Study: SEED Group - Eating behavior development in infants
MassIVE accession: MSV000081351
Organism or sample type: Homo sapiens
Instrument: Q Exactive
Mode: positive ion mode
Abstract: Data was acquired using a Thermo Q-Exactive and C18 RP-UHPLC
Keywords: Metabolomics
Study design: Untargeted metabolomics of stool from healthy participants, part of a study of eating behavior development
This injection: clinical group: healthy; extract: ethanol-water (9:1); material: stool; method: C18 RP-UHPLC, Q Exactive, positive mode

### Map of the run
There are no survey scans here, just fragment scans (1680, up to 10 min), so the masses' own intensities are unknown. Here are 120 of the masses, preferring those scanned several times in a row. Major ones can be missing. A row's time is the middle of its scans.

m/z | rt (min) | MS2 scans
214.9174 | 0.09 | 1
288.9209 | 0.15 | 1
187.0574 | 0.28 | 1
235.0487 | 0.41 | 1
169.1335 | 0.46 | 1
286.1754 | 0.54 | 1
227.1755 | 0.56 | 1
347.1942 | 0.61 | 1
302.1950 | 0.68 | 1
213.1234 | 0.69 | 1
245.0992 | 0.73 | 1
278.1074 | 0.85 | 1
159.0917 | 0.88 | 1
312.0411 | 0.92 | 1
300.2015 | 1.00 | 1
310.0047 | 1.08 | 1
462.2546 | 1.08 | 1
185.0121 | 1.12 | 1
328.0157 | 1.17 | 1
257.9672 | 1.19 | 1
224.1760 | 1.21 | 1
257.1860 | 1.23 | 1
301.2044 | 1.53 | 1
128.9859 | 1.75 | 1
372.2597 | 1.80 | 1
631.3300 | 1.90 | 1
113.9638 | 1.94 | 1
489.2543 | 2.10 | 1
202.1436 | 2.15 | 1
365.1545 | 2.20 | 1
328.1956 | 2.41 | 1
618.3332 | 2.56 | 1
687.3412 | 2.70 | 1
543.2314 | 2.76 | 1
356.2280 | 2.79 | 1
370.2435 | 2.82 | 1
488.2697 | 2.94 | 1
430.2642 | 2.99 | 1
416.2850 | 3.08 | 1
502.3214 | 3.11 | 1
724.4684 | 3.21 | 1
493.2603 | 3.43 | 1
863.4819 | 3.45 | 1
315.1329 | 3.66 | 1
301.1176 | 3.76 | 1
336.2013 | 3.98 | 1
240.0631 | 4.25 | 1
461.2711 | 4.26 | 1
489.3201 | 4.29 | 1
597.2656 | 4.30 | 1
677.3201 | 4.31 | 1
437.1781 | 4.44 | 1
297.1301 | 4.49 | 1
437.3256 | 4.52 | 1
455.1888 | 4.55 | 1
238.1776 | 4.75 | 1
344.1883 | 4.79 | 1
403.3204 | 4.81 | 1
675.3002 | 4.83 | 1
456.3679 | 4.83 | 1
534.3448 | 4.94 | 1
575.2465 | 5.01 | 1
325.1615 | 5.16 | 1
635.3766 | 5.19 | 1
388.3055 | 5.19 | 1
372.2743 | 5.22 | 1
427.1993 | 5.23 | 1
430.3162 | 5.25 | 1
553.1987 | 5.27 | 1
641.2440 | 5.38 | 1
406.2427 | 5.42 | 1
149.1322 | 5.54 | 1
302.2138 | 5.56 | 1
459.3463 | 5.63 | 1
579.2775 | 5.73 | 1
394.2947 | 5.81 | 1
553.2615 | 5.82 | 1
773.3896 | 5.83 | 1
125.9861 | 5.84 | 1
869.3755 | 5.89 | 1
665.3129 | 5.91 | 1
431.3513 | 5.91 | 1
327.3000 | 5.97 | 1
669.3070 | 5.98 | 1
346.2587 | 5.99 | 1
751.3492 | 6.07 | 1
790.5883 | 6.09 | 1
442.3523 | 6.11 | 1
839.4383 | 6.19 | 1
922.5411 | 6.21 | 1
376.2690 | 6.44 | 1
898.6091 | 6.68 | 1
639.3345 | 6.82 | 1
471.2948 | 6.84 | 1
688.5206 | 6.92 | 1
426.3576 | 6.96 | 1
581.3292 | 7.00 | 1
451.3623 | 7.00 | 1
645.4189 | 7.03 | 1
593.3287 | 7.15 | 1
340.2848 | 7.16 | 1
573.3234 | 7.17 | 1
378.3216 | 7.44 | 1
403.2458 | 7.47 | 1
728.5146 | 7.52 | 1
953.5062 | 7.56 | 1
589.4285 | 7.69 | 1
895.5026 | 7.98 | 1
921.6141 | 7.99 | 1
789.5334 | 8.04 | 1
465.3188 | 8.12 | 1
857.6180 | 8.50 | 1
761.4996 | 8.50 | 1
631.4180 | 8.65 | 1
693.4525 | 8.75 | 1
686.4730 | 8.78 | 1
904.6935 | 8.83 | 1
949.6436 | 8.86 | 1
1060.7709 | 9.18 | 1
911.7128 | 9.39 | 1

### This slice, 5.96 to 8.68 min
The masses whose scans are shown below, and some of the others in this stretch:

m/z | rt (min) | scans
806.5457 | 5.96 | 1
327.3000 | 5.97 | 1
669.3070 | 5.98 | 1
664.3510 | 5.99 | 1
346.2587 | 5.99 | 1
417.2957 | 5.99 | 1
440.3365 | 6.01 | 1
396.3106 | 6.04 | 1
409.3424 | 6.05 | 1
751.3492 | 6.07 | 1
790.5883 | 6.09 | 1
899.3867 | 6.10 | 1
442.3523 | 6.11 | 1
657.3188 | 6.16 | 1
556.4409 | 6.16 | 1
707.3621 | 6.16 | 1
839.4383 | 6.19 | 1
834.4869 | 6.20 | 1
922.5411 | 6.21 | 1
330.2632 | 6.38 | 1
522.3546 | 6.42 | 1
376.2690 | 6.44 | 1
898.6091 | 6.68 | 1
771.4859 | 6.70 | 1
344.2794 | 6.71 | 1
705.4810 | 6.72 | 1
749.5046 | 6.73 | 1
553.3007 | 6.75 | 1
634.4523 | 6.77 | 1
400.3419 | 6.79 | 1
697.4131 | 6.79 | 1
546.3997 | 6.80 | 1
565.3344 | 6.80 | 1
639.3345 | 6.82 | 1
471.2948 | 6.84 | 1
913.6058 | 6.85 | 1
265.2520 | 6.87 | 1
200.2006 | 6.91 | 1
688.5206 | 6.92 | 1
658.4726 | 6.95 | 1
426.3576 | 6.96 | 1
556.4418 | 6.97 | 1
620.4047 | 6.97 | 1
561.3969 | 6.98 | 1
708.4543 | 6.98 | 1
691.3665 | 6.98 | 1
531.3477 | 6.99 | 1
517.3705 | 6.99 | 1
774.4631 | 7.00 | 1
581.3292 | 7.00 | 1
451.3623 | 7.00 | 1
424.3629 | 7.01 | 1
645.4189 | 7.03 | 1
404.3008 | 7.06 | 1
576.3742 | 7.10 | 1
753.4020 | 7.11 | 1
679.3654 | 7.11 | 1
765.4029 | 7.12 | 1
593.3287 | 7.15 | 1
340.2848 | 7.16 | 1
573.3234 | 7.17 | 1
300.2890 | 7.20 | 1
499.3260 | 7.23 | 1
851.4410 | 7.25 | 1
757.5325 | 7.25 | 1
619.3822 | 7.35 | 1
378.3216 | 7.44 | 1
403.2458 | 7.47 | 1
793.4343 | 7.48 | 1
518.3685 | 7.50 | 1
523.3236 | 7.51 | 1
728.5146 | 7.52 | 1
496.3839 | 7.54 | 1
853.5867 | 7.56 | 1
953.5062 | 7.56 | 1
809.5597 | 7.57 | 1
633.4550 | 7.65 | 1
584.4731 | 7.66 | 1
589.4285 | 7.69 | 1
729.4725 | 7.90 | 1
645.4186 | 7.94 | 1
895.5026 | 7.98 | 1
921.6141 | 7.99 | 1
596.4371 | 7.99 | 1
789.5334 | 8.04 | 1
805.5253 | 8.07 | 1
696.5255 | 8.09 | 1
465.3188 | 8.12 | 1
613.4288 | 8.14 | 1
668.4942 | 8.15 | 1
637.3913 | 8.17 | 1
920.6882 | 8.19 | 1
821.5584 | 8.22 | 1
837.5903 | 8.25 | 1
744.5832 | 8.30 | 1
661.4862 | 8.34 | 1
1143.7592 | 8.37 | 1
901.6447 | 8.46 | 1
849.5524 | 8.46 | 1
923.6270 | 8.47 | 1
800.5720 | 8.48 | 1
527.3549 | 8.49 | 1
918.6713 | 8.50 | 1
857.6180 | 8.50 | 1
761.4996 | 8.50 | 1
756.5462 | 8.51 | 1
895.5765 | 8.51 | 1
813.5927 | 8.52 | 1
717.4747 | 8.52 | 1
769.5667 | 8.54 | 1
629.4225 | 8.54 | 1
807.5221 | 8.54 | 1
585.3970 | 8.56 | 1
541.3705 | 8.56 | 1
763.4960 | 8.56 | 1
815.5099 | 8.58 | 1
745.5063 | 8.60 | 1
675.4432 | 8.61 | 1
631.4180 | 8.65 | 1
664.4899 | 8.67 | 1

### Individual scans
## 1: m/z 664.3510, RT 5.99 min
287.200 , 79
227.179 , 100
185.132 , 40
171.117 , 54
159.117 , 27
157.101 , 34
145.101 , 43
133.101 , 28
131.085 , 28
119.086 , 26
Small ions: 171.117 C13H15+, 159.117 C12H15+, 157.101 C12H13+, 145.101 C11H13+, 131.085 C10H11+, 119.086 C9H11+. Ranked ion formulas (unconfirmed): C31H54NO14+, score 0.27.

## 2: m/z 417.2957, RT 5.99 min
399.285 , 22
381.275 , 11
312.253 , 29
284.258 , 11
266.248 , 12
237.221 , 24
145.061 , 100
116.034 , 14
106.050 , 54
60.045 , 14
C21H41N2O6+; most likely C21H40N2O6 as [M+H]+. No structure assigned.
Possible structures for C21H40N2O6 [M+H]+ (probability):
CCCCCCCCCCCCCC(O)CC(=O)NCC(=O)NC(CO)C(=O)O (in silico) (0.15)
CC(C)CCCCCCCCCCC(O)CC(=O)NCC(=O)NC(CO)C(=O)O (in silico) (0.06)
none of these (0.79)
Annotated peaks:
399.285 C21H39N2O5+ (H2O lost)
381.275 C21H37N2O4+ (2 H2O lost)
312.253 C18H34NO3+
284.258 C17H34NO2+
266.248 C17H32NO+
237.221 C16H29O+
145.061 C5H9N2O3+
116.034 C4H6NO3+
106.050 C3H8NO3+
60.045 C2H6NO+

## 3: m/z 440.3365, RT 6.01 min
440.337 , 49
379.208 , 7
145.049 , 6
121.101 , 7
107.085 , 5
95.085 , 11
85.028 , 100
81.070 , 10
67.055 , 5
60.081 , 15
Level 3: CAR 18:2;O | C25H45NO5 | [M+H]+.
Annotated peaks:
440.337 C25H46NO5+ (precursor)
145.049 C6H9O4+
121.101 C9H13+
107.085 C8H11+
95.085 C7H11+
85.028 C4H5O2+
81.070 C6H9+
67.055 C5H7+
60.081 C3H10N+

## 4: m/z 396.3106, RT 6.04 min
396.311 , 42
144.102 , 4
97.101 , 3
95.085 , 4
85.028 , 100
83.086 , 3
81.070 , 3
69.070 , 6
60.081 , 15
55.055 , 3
Ion formula C23H42NO4+; adduct and structure open. Likely class: Fatty Acyls.
Annotated peaks:
396.311 C23H42NO4+ (precursor)
85.028 C4H5O2+
69.070 C5H9+
60.081 C3H10N+

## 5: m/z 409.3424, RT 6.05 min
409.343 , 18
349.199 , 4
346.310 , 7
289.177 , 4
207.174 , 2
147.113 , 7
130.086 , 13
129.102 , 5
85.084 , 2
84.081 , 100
C24H45N2O3+; most likely C24H44N2O3 as [M+H]+. No structure assigned.
Annotated peaks:
409.343 C24H45N2O3+ (precursor)
346.310 C23H40NO+ (CH5NO2 lost)
147.113 C6H15N2O2+
130.086 C6H12NO2+
129.102 C6H13N2O+
84.081 C5H10N+

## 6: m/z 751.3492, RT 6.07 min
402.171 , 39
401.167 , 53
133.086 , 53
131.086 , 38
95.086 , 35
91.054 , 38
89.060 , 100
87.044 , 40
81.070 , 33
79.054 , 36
Formula C33H51NO17 ([M+NH4]+), rings plus double bonds: 9. No structure assigned.
Annotated peaks:
402.171 C25H24NO4+
401.167 C15H29O12+
131.086 C10H11+
95.086 C7H11+
91.054 C7H7+
89.060 C4H9O2+
87.044 C4H7O2+
81.070 C6H9+
79.054 C6H7+

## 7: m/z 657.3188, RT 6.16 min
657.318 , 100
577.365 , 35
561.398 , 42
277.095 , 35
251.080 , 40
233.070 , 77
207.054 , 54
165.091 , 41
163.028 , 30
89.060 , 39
Neutral losses: SO3 to 577.365. Small ions: 89.060 C4H9O2+. Commonly read as 89.060 (polyethylene glycol unit), though other structures fit.

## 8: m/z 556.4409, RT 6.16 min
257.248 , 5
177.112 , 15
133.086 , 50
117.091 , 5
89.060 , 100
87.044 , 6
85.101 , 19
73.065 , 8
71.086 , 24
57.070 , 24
Likely Octaethylene glycol monododecyl ether, CCCCCCCCCCCCOCCOCCOCCOCCOCCOCCOCCOCCO or a close isomer (C28H58O9, [M+NH4]+).
Annotated peaks:
257.248 C16H33O2+
177.112 C8H17O4+
117.091 C6H13O2+
89.060 C4H9O2+
87.044 C4H7O2+
85.101 C6H13+
73.065 C4H9O+
71.086 C5H11+
57.070 C4H9+

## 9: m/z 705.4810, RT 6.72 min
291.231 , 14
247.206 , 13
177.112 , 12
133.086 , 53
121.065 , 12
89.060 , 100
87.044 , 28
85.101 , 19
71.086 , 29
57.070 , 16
[M+H]+ of C37H68O12; a weak lead is CCCCCCCCCc1ccc(OCCOCCOCCOCCOCCOCCOCCOCCOCCOCCOCCO)cc1 or something close to it.
Possible structures for C37H68O12 [M+H]+ (probability):
CCCCCCCCCc1ccc(OCCOCCOCCOCCOCCOCCOCCOCCOCCOCCOCCO)cc1 (0.30)
none of these (0.70)
Annotated peaks:
291.231 C19H31O2+
247.206 C17H27O+
177.112 C8H17O4+
121.065 C8H9O+
89.060 C4H9O2+
87.044 C4H7O2+
85.101 C6H13+
71.086 C5H11+
57.070 C4H9+

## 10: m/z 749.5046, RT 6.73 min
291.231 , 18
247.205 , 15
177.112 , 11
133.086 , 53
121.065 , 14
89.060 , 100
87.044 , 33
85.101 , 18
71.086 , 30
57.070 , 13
[M+H]+ of C39H72O13; a weak lead is CCCCCCCCCc1ccc(OCCOCCOCCOCCOCCOCCOCCOCCOCCOCCOCCOCCO)cc1 or something close to it.
Possible structures for C39H72O13 [M+H]+ (probability):
CCCCCCCCCc1ccc(OCCOCCOCCOCCOCCOCCOCCOCCOCCOCCOCCOCCO)cc1 (0.38)
none of these (0.62)
Annotated peaks:
291.231 C19H31O2+
247.205 C17H27O+
177.112 C8H17O4+
121.065 C8H9O+
89.060 C4H9O2+
87.044 C4H7O2+
85.101 C6H13+
71.086 C5H11+
57.070 C4H9+

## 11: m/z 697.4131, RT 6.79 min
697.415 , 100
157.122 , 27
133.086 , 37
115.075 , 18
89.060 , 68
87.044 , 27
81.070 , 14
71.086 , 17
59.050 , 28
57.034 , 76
[M+Na]+ of C35H62O12; best candidate, uncertain: CCCCCCCCCc1ccc(OCCOCCOCCOCCOCCOCCOCCOCCOCCOCC(=O)O)cc1.
Possible structures for C35H62O12 [M+Na]+ (probability):
CCCCCCCCCc1ccc(OCCOCCOCCOCCOCCOCCOCCOCCOCCOCC(=O)O)cc1 (0.59)
none of these (0.41)
Annotated peaks:
697.415 C35H62NaO12+ (precursor)
157.122 C9H17O2+
115.075 C6H11O2+
89.060 C4H9O2+
87.044 C4H7O2+
81.070 C6H9+
71.086 C5H11+
59.050 C3H7O+
57.034 C3H5O+

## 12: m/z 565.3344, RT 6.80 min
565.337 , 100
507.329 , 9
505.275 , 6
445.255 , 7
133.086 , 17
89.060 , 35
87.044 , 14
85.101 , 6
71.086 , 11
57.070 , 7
Small ions: 89.060 C4H9O2+, 87.044 C4H7O2+, 85.101 C6H13+, 71.086 C5H11+, 57.070 C4H9+. Commonly read as 89.060 (polyethylene glycol unit), though other structures fit.

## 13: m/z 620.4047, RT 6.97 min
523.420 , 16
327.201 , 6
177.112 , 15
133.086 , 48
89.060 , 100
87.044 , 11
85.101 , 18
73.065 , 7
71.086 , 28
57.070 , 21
[M+NH4]+ of C28H58O11S; a weak lead is CCCCCCCCCCCCCCOCCOCCOCCOCCOCCOCCOCCOS(=O)(=O)O or something close to it.
Annotated peaks:
523.420 C28H59O8+ (H3NO3S lost)
327.201 C14H31O8+
177.112 C8H17O4+
89.060 C4H9O2+
87.044 C4H7O2+
85.101 C6H13+
73.065 C4H9O+
71.086 C5H11+
57.070 C4H9+

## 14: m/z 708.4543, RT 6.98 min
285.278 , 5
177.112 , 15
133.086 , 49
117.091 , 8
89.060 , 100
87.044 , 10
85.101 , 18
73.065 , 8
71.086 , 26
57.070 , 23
[M+NH4]+ of C32H66O13S; a weak lead is CCCCCCCCCCCCCCOCCOCCOCCOCCOCCOCCOCCOCCOCCOS(=O)(=O)O or something close to it.
Annotated peaks:
285.278 C18H37O2+
177.112 C8H17O4+
117.091 C6H13O2+
89.060 C4H9O2+
87.044 C4H7O2+
85.101 C6H13+
73.065 C4H9O+
71.086 C5H11+
57.070 C4H9+

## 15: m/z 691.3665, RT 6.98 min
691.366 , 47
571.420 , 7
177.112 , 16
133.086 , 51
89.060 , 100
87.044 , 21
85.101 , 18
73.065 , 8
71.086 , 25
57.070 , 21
Small ions: 89.060 C4H9O2+, 87.044 C4H7O2+, 85.101 C6H13+, 73.065 C4H9O+, 71.086 C5H11+, 57.070 C4H9+. Commonly read as 89.060 (polyethylene glycol unit), though other structures fit. Ranked ion formulas (unconfirmed): C37H55O12+, score 0.38; C30H60O15P+, score 0.26; C35H56NaO12+, score 0.08.

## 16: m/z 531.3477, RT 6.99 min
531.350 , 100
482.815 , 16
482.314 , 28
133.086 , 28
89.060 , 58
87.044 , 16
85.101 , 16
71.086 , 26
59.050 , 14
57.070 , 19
Small ions: 89.060 C4H9O2+, 87.044 C4H7O2+, 85.101 C6H13+, 71.086 C5H11+, 59.050 C3H7O+, 57.070 C4H9+. Commonly read as 89.060 (polyethylene glycol unit), though other structures fit.

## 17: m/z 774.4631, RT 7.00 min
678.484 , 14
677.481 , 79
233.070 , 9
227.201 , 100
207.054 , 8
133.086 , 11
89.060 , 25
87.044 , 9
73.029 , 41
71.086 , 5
Small ions: 89.060 C4H9O2+, 87.044 C4H7O2+, 73.029 C3H5O2+, 71.086 C5H11+. Commonly read as 89.060 (polyethylene glycol unit), though other structures fit.

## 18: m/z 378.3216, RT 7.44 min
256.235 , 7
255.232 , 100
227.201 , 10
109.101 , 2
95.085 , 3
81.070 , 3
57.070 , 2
C20H44NO5+; most likely C20H40O5 as [M+NH4]+. No structure assigned. Much of the strong signal is not assigned to this ion.

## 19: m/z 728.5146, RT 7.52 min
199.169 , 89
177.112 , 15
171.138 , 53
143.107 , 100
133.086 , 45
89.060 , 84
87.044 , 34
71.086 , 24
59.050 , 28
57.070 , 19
C36H74NO13+; most likely C36H70O13 as [M+NH4]+. No structure assigned.
Possible structures for C36H70O13 [M+NH4]+ (probability):
CCCCCCCCCC(=O)OCCOCCOCCOCCOCCOCCOCCOCCOCCOCCOC(=O)CCCCC (0.16)
CCCCC(CC)C(=O)OCCOCCOCCOCCOCCOCCOCCOCCOCCOCCOC(=O)C(CC)CCCC (0.11)
CCCCCCCC(=O)OCCOCCOCCOCCOCCOCCOCCOCCOCCOCCOC(=O)C(CC)CCCC (0.06)
CCCCCCCC(=O)OCCOCCOCCOCCOCCOCCOCCOCCOCCOCCOC(=O)CCCCCCC (0.03)
none of these (0.64)
Annotated peaks:
199.169 C12H23O2+
177.112 C8H17O4+
171.138 C10H19O2+
143.107 C8H15O2+
89.060 C4H9O2+
87.044 C4H7O2+
71.086 C5H11+
59.050 C3H7O+
57.070 C4H9+

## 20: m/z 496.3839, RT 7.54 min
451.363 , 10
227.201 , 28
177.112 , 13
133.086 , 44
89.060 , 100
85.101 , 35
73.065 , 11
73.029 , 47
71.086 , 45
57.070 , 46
C25H54NO8+; most likely C25H50O8 as [M+NH4]+. No structure assigned. Likely class: Carboxylic acids and derivatives.
Possible structures for C25H50O8 [M+NH4]+ (probability):
CCCCCCCCCCCCOCCOCCOCCOCCOCCOCCOC=O (in silico) (0.18)
none of these (0.82)
Annotated peaks:
451.363 C24H51O7+ (CH3NO lost)
227.201 C14H27O2+
177.112 C8H17O4+
89.060 C4H9O2+
85.101 C6H13+
73.065 C4H9O+
73.029 C3H5O2+
71.086 C5H11+
57.070 C4H9+

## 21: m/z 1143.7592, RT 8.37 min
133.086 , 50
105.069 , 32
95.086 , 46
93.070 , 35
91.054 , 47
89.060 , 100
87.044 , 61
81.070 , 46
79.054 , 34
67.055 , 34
Small ions: 105.069 C8H9+, 95.086 C7H11+, 93.070 C7H9+, 91.054 C7H7+, 89.060 C4H9O2+, 87.044 C4H7O2+, 81.070 C6H9+, 79.054 C6H7+, 67.055 C5H7+. Commonly read as 91.054 (benzyl or tropylium), 89.060 (polyethylene glycol unit), though other structures fit.

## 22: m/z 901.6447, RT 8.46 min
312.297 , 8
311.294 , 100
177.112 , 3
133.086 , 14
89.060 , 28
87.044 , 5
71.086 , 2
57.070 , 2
Best ion formula, uncertain: C46H93O16+.
Possible structures for C46H92O16 [M+H]+ (probability):
CCCCCCCCCCCCCCCCCC(=O)OCCOCCOCCOCCOCCOCCOCCOCCOCCOCCOCCOCCOCCOCCO (0.49)
none of these (0.51)
Annotated peaks:
311.294 C20H39O2+
89.060 C4H9O2+
87.044 C4H7O2+

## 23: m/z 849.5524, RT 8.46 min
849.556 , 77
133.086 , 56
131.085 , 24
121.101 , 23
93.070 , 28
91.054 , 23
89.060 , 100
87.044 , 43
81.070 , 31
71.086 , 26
C42H82NaO15+; most likely C42H82O15 as [M+Na]+. No structure assigned. A better scan would help confirm this.
Possible structures for C42H82O15 [M+Na]+ (probability):
CCCCCCCCCCCCCCCCCC(=O)OCCOCCOCCOCCOCCOCCOCCOCCOCCOCCOCCOCC(=O)O (0.39)
none of these (0.61)
Annotated peaks:
849.556 C42H82NaO15+ (precursor)
131.085 C10H11+
121.101 C9H13+
93.070 C7H9+
91.054 C7H7+
89.060 C4H9O2+
87.044 C4H7O2+
81.070 C6H9+
71.086 C5H11+

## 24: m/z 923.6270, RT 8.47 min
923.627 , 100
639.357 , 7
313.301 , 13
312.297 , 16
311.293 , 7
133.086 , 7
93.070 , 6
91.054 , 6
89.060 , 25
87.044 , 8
[M+Na]+ of C46H92O16; a weak lead is CCCCCCCCCCCCCCCCCC(=O)OCCOCCOCCOCCOCCOCCOCCOCCOCCOCCOCCOCCOCCOCCO or something close to it. Another ion of the same compound would help confirm this.
Annotated peaks:
923.627 C46H92NaO16+ (precursor)
639.357 C28H56NaO14+
311.293 C20H39O2+
93.070 C7H9+
91.054 C7H7+
89.060 C4H9O2+
87.044 C4H7O2+

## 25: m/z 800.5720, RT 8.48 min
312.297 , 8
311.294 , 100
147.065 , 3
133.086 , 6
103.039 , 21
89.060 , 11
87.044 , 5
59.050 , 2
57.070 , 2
Likely CCCCCCCCCCCCCCCCCC(=O)OCCOCCOCCOCCOCCOCCOCCOCCOCCOCCOCC(=O)O or a close isomer (C40H78O14, [M+NH4]+).
Annotated peaks:
311.294 C20H39O2+
103.039 C4H7O3+
89.060 C4H9O2+
87.044 C4H7O2+

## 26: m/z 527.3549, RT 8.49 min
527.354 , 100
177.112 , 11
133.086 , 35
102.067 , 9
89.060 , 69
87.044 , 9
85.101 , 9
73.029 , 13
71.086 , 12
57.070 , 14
Small ions: 89.060 C4H9O2+, 87.044 C4H7O2+, 85.101 C6H13+, 73.029 C3H5O2+, 71.086 C5H11+, 57.070 C4H9+. Commonly read as 89.060 (polyethylene glycol unit), though other structures fit. Ranked ion formulas (unconfirmed): C27H52NaO8+, score 0.20; C29H51O8+, score 0.12.

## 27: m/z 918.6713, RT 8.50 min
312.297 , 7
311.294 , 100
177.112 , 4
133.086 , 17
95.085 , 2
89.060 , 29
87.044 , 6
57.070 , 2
Appears at about the same time as scan 24, and the two masses fit one molecule, C46H92O16, as [M+Na]+ there and [M+NH4]+ here. Likely CCCCCCCCCCCCCCCCCC(=O)OCCOCCOCCOCCOCCOCCOCCOCCOCCOCCOCCOCCOCCOCCO or a close isomer (C46H92O16, [M+NH4]+).
Annotated peaks:
311.294 C20H39O2+
177.112 C8H17O4+
89.060 C4H9O2+
87.044 C4H7O2+

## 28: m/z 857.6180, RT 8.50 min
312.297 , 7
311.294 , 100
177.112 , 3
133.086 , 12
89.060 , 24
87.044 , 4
Best ion formula, uncertain: C44H89O15+.
Annotated peaks:
311.294 C20H39O2+
89.060 C4H9O2+

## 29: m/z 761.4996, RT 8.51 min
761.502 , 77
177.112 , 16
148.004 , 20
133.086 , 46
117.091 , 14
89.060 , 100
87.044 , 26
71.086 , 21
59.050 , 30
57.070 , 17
[M+Na]+ of C38H74O13; a weak lead is CCCCCCCCCCCCCCCCCC(=O)OCCOCCOCCOCCOCCOCCOCCOCCOCCOCC(=O)O or something close to it. A better scan would help confirm this.
Annotated peaks:
761.502 C38H74NaO13+ (precursor)
177.112 C8H17O4+
117.091 C6H13O2+
89.060 C4H9O2+
87.044 C4H7O2+
71.086 C5H11+
59.050 C3H7O+
57.070 C4H9+

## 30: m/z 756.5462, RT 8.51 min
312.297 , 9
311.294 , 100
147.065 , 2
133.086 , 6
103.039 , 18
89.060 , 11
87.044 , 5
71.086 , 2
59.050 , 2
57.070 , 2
Comes out with scan 29, and the two masses fit one molecule, C38H74O13, as [M+Na]+ there and [M+NH4]+ here. Likely CCCCCCCCCCCCCCCCCC(=O)OCCOCCOCCOCCOCCOCCOCCOCCOCCOCC(=O)O or a close isomer (C38H74O13, [M+NH4]+).
Annotated peaks:
311.294 C20H39O2+
103.039 C4H7O3+
89.060 C4H9O2+
87.044 C4H7O2+

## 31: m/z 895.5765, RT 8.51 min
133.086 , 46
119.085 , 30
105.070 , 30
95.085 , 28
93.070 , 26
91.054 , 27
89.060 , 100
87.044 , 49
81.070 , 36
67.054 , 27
C44H88KO15+; most likely C44H88O15 as [M+K]+. No structure assigned. Another ion of the same compound would help confirm this.
Annotated peaks:
119.085 C9H11+
105.070 C8H9+
95.085 C7H11+
93.070 C7H9+
91.054 C7H7+
89.060 C4H9O2+
87.044 C4H7O2+
81.070 C6H9+
67.054 C5H7+

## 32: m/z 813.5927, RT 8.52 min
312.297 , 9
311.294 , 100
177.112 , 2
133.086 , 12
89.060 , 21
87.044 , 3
[M+H]+ of C42H84O14; a weak lead is CCCCCCCCCCCCCCCCCC(=O)OCCOCCOCCOCCOCCOCCOCCOCCOCCOCCOCCOCCO or something close to it. Likely class: Fatty Acyls.
Annotated peaks:
311.294 C20H39O2+
89.060 C4H9O2+

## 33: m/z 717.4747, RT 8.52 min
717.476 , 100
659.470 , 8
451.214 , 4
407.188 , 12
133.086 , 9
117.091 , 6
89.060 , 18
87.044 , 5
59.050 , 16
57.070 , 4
[M+Na]+ of C36H70O12; a weak lead is CCCCCCCCCCCCCCCCCC(=O)OCCOCCOCCOCCOCCOCCOCCOCCOCC(=O)O or something close to it.
Annotated peaks:
717.476 C36H70NaO12+ (precursor)
451.214 C18H36NaO11+
407.188 C16H32NaO10+
117.091 C6H13O2+
89.060 C4H9O2+
87.044 C4H7O2+
59.050 C3H7O+
57.070 C4H9+

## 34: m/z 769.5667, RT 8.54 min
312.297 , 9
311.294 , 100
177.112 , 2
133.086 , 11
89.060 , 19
[M+H]+ of C40H80O13; a weak lead is CCCCCCCCCCCCCCCCCC(=O)OCCOCCOCCOCCOCCOCCOCCOCCOCCOCCOCCO or something close to it.
Annotated peaks:
311.294 C20H39O2+
89.060 C4H9O2+

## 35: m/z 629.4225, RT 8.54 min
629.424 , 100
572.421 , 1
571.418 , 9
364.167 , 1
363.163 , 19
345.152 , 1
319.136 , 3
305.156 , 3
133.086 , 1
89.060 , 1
[M+Na]+ of C32H62O10; a weak lead is CCCCCCCCCCCCCCCCCC(=O)OCCOCCOCCOCCOCCOCCOCC(=O)O or something close to it.
Annotated peaks:
629.424 C32H62NaO10+ (precursor)
363.163 C14H28NaO9+
345.152 C14H26NaO8+
319.136 C12H24NaO8+
305.156 C12H26NaO7+
89.060 C4H9O2+

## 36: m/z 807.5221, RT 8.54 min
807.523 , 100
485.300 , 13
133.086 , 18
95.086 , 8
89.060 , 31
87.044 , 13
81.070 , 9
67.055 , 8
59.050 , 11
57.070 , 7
Comes out with scan 34, and together they fit one molecule, C40H80O13, as [M+H]+ there and [M+K]+ here. Without that clue: Small ions: 95.086 C7H11+, 89.060 C4H9O2+, 87.044 C4H7O2+, 81.070 C6H9+, 67.055 C5H7+, 59.050 C3H7O+, 57.070 C4H9+. Commonly read as 89.060 (polyethylene glycol unit), though other structures fit.

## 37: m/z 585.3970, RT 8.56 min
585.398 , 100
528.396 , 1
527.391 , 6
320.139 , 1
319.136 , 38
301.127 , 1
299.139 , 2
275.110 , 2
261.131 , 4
Likely CCCCCCCCCCCCCCCCCC(=O)OCCOCCOCCOCCOCCOCC(=O)O or a close isomer (C30H58O9, [M+Na]+). Likely class: Carboxylic acids and derivatives.
Annotated peaks:
585.398 C30H58NaO9+ (precursor)
527.391 C28H56NaO7+ (C2H2O2 lost)
319.136 C12H24NaO8+
275.110 C10H20NaO7+
261.131 C10H22NaO6+

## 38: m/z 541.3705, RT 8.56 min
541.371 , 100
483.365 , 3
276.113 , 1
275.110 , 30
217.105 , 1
Likely CCCCCCCCCCCCCCCCCC(=O)OCCOCCOCCOCCOCC(=O)O or a close isomer (C28H54O8, [M+Na]+). Likely class: Carboxylic acids and derivatives.
Annotated peaks:
541.371 C28H54NaO8+ (precursor)
483.365 C26H52NaO6+ (C2H2O2 lost)
275.110 C10H20NaO7+

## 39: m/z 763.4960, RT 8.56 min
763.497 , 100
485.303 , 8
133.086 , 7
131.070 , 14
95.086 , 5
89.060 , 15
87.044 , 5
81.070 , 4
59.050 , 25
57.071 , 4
Small ions: 131.070 C6H11O3+, 95.086 C7H11+, 89.060 C4H9O2+, 87.044 C4H7O2+, 81.070 C6H9+, 59.050 C3H7O+, 57.071 C4H9+. Commonly read as 89.060 (polyethylene glycol unit), though other structures fit.

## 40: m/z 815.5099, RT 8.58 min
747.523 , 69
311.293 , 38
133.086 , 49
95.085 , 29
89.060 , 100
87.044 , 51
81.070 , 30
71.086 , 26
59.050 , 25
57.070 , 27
Small ions: 95.085 C7H11+, 89.060 C4H9O2+, 87.044 C4H7O2+, 81.070 C6H9+, 71.086 C5H11+, 59.050 C3H7O+, 57.070 C4H9+. Commonly read as 89.060 (polyethylene glycol unit), though other structures fit.

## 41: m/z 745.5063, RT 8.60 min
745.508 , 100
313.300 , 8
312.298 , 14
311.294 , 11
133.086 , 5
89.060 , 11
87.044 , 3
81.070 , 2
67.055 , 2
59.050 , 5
Best ion formula, uncertain: C38H74NaO12+.
Possible structures for C38H74O12 [M+Na]+ (probability):
CCCCCCCCCCCC(=O)OCCOCCOCCOCCOCCOCCOCCOCCOCCOC(=O)CCCCCCC (0.53)
none of these (0.47)
Annotated peaks:
745.508 C38H74NaO12+ (precursor)
311.294 C20H39O2+
89.060 C4H9O2+
87.044 C4H7O2+
81.070 C6H9+
67.055 C5H7+
59.050 C3H7O+

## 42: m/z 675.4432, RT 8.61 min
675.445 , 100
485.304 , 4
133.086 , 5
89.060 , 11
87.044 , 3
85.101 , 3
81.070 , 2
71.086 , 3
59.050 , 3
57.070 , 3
Small ions: 89.060 C4H9O2+, 87.044 C4H7O2+, 85.101 C6H13+, 81.070 C6H9+, 71.086 C5H11+, 59.050 C3H7O+, 57.070 C4H9+. Commonly read as 89.060 (polyethylene glycol unit), though other structures fit.

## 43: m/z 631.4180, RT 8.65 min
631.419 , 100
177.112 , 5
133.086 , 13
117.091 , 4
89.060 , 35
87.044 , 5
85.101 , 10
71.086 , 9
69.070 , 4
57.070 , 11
Small ions: 117.091 C6H13O2+, 89.060 C4H9O2+, 87.044 C4H7O2+, 85.101 C6H13+, 71.086 C5H11+, 69.070 C5H9+, 57.070 C4H9+. Commonly read as 89.060 (polyethylene glycol unit), though other structures fit.

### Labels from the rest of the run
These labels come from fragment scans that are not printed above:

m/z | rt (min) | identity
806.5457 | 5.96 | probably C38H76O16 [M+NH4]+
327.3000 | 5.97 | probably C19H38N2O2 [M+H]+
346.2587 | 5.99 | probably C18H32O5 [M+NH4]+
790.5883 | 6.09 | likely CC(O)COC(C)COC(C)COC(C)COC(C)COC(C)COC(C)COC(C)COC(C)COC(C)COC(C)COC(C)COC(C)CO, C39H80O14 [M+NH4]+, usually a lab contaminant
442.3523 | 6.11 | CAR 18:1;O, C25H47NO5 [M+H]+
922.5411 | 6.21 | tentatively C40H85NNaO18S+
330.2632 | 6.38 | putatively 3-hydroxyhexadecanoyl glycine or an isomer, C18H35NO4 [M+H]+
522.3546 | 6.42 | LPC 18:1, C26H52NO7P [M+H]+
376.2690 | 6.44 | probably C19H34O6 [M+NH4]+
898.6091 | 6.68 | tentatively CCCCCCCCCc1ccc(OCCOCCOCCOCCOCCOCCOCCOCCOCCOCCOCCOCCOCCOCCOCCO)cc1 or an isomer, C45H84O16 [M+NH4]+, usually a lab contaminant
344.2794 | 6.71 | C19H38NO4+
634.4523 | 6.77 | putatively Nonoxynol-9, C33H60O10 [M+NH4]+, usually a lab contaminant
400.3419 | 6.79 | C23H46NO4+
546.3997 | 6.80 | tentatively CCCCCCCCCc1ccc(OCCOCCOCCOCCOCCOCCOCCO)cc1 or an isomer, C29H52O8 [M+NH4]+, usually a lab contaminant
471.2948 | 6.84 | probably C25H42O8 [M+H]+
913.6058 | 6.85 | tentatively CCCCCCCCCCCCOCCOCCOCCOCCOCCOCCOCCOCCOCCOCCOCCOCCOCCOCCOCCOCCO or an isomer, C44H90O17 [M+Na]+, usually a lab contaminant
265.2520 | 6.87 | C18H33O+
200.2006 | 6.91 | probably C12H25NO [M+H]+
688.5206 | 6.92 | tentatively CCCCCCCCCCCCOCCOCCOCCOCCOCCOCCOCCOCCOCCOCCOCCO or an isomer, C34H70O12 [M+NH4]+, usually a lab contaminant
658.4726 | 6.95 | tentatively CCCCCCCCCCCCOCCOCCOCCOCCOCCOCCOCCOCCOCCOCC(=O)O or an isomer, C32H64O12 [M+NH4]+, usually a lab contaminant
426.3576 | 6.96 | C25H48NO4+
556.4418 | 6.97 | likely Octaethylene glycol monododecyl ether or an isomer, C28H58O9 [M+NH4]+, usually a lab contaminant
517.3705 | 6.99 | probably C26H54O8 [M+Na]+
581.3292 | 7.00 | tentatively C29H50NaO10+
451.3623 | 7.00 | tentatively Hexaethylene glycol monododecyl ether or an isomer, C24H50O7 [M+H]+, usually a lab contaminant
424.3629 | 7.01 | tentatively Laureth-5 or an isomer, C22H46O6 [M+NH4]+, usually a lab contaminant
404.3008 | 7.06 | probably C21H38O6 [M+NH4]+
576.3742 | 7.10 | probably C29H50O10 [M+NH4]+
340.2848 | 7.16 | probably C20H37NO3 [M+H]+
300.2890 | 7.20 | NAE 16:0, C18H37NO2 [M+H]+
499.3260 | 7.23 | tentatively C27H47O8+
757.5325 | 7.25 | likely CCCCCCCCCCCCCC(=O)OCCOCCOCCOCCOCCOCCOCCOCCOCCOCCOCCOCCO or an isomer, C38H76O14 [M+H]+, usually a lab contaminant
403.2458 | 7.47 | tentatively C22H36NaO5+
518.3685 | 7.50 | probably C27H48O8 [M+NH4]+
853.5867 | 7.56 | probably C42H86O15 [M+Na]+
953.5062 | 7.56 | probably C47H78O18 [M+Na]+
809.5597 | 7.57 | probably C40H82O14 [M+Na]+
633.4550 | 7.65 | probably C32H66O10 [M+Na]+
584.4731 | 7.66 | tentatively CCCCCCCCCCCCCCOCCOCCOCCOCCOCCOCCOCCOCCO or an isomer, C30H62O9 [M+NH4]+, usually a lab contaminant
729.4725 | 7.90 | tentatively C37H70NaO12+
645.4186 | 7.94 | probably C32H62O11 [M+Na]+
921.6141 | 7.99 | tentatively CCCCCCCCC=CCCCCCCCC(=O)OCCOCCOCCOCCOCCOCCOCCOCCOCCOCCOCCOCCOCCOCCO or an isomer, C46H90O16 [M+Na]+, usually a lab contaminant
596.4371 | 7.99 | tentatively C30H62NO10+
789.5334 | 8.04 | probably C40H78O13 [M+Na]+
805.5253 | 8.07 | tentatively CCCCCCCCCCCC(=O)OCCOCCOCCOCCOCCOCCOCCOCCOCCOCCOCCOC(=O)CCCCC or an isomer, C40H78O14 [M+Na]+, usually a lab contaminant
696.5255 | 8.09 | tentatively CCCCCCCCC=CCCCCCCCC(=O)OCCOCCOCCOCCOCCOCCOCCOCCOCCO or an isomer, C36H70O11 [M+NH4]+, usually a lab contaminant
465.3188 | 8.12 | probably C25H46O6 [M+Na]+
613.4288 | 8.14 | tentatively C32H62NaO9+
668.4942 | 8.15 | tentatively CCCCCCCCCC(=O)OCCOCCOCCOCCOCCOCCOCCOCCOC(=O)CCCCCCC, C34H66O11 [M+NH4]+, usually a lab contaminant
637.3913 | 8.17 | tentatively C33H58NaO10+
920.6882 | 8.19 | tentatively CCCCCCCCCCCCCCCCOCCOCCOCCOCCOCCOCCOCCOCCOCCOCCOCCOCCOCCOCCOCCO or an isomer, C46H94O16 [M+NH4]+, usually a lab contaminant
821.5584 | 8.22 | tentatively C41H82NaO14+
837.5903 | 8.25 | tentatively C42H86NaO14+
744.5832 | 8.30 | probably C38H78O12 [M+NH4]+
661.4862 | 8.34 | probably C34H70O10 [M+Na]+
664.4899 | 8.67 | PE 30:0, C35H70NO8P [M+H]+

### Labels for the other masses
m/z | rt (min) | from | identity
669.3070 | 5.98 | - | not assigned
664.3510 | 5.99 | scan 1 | not assigned
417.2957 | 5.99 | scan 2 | probably C21H40N2O6 [M+H]+
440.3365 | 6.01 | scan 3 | CAR 18:2;O, C25H45NO5 [M+H]+
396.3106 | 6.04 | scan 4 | C23H42NO4+
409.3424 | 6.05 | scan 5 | probably C24H44N2O3 [M+H]+
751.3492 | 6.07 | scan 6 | probably C33H51NO17 [M+NH4]+
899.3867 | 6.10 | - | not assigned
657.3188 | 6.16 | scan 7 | not assigned
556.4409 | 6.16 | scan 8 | likely Octaethylene glycol monododecyl ether or an isomer, C28H58O9 [M+NH4]+, usually a lab contaminant
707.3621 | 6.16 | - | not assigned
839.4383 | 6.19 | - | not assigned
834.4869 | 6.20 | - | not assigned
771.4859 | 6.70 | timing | probably [M+Na]+ of the molecule that gives 749.5046 (C39H72O13), usually a lab contaminant
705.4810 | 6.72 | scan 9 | tentatively CCCCCCCCCc1ccc(OCCOCCOCCOCCOCCOCCOCCOCCOCCOCCOCCO)cc1 or an isomer, C37H68O12 [M+H]+, usually a lab contaminant
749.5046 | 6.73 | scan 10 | tentatively CCCCCCCCCc1ccc(OCCOCCOCCOCCOCCOCCOCCOCCOCCOCCOCCOCCO)cc1 or an isomer, C39H72O13 [M+H]+, usually a lab contaminant
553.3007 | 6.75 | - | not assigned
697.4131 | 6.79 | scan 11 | tentatively CCCCCCCCCc1ccc(OCCOCCOCCOCCOCCOCCOCCOCCOCCOCC(=O)O)cc1, C35H62O12 [M+Na]+, usually a lab contaminant
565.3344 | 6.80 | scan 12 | not assigned
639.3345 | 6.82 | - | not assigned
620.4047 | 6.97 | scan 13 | tentatively CCCCCCCCCCCCCCOCCOCCOCCOCCOCCOCCOCCOS(=O)(=O)O or an isomer, C28H58O11S [M+NH4]+, usually a lab contaminant
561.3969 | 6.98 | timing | probably [M+Na]+ of the molecule that gives 556.4418 (likely Octaethylene glycol monododecyl ether or an isomer), usually a lab contaminant
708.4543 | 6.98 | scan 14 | tentatively CCCCCCCCCCCCCCOCCOCCOCCOCCOCCOCCOCCOCCOCCOS(=O)(=O)O or an isomer, C32H66O13S [M+NH4]+, usually a lab contaminant
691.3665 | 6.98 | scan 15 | not assigned
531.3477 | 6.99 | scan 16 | not assigned
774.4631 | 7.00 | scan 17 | not assigned
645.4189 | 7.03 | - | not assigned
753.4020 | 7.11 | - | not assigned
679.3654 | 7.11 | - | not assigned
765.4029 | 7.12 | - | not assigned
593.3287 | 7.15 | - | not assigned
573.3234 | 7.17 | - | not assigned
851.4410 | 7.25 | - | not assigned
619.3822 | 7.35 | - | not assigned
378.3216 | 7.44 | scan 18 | probably C20H40O5 [M+NH4]+ (the spectrum may be mixed)
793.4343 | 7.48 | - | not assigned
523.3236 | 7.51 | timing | probably [M+Na]+ of the molecule that gives 518.3685 (C27H48O8)
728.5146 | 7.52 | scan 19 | probably C36H70O13 [M+NH4]+
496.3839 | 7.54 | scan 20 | probably C25H50O8 [M+NH4]+
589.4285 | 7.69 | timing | probably [M+Na]+ of the molecule that gives 584.4731 (tentatively CCCCCCCCCCCCCCOCCOCCOCCOCCOCCOCCOCCOCCO or an isomer), usually a lab contaminant
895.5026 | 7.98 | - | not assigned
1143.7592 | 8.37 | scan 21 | not assigned
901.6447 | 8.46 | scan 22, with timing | probably [M+H]+ of the molecule that gives 918.6713 (C46H92O16), usually a lab contaminant
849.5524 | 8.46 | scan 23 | probably C42H82O15 [M+Na]+
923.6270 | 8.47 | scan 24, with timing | probably [M+Na]+ of the molecule that gives 918.6713 (C46H92O16), usually a lab contaminant
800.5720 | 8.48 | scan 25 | likely CCCCCCCCCCCCCCCCCC(=O)OCCOCCOCCOCCOCCOCCOCCOCCOCCOCCOCC(=O)O or an isomer, C40H78O14 [M+NH4]+, usually a lab contaminant
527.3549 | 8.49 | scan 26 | not assigned
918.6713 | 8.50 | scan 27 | likely CCCCCCCCCCCCCCCCCC(=O)OCCOCCOCCOCCOCCOCCOCCOCCOCCOCCOCCOCCOCCOCCO or an isomer, C46H92O16 [M+NH4]+, usually a lab contaminant
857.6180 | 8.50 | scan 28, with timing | probably [M+H]+ of the molecule that gives 895.5765 (C44H88O15)
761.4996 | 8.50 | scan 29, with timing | probably [M+Na]+ of the molecule that gives 756.5462 (C38H74O13), usually a lab contaminant
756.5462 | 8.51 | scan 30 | likely CCCCCCCCCCCCCCCCCC(=O)OCCOCCOCCOCCOCCOCCOCCOCCOCCOCC(=O)O or an isomer, C38H74O13 [M+NH4]+, usually a lab contaminant
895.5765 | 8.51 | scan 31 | probably C44H88O15 [M+K]+
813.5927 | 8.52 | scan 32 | tentatively CCCCCCCCCCCCCCCCCC(=O)OCCOCCOCCOCCOCCOCCOCCOCCOCCOCCOCCOCCO or an isomer, C42H84O14 [M+H]+, usually a lab contaminant
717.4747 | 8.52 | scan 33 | tentatively CCCCCCCCCCCCCCCCCC(=O)OCCOCCOCCOCCOCCOCCOCCOCCOCC(=O)O or an isomer, C36H70O12 [M+Na]+, usually a lab contaminant
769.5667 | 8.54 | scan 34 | tentatively CCCCCCCCCCCCCCCCCC(=O)OCCOCCOCCOCCOCCOCCOCCOCCOCCOCCOCCO or an isomer, C40H80O13 [M+H]+, usually a lab contaminant
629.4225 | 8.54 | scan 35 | tentatively CCCCCCCCCCCCCCCCCC(=O)OCCOCCOCCOCCOCCOCCOCC(=O)O or an isomer, C32H62O10 [M+Na]+, usually a lab contaminant
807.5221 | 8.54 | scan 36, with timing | probably [M+K]+ of the molecule that gives 769.5667 (C40H80O13), usually a lab contaminant
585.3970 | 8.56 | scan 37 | likely CCCCCCCCCCCCCCCCCC(=O)OCCOCCOCCOCCOCCOCC(=O)O or an isomer, C30H58O9 [M+Na]+, usually a lab contaminant
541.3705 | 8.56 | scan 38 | likely CCCCCCCCCCCCCCCCCC(=O)OCCOCCOCCOCCOCC(=O)O or an isomer, C28H54O8 [M+Na]+, usually a lab contaminant
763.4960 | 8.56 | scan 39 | not assigned
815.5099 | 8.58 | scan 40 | not assigned
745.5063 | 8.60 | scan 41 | tentatively C38H74NaO12+
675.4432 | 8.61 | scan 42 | not assigned
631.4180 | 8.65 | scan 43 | not assigned

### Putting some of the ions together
- At 6.73 min, 2 masses probably come from one molecule, tentatively CCCCCCCCCc1ccc(OCCOCCOCCOCCOCCOCCOCCOCCOCCOCCOCCOCCO)cc1 or an isomer (C39H72O13), usually a lab contaminant: 749.5046 [M+H]+ and 771.4859 [M+Na]+.
- At 6.97 min, 2 masses probably come from one molecule, likely Octaethylene glycol monododecyl ether or an isomer (C28H58O9), usually a lab contaminant: 556.4418 [M+NH4]+ and 561.3969 [M+Na]+.
- At 7.50 min, 2 masses probably come from one molecule, C27H48O8: 518.3685 [M+NH4]+ and 523.3236 [M+Na]+.
- At 7.66 min, 2 masses probably come from one molecule, tentatively CCCCCCCCCCCCCCOCCOCCOCCOCCOCCOCCOCCOCCO or an isomer (C30H62O9), usually a lab contaminant: 584.4731 [M+NH4]+ and 589.4285 [M+Na]+.
- At 8.50 min, 3 masses probably come from one molecule, likely CCCCCCCCCCCCCCCCCC(=O)OCCOCCOCCOCCOCCOCCOCCOCCOCCOCCOCCOCCOCCOCCO or an isomer (C46H92O16), usually a lab contaminant: 918.6713 [M+NH4]+, 901.6447 [M+H]+ and 923.6270 [M+Na]+.
- At 8.51 min, 2 masses probably come from one molecule, likely CCCCCCCCCCCCCCCCCC(=O)OCCOCCOCCOCCOCCOCCOCCOCCOCCOCC(=O)O or an isomer (C38H74O13), usually a lab contaminant: 756.5462 [M+NH4]+ and 761.4996 [M+Na]+.
- At 8.51 min, 2 masses probably come from one molecule, C44H88O15: 895.5765 [M+K]+ and 857.6180 [M+H]+.
- At 8.54 min, 2 masses probably come from one molecule, tentatively CCCCCCCCCCCCCCCCCC(=O)OCCOCCOCCOCCOCCOCCOCCOCCOCCOCCOCCO or an isomer (C40H80O13), usually a lab contaminant: 769.5667 [M+H]+ and 807.5221 [M+K]+.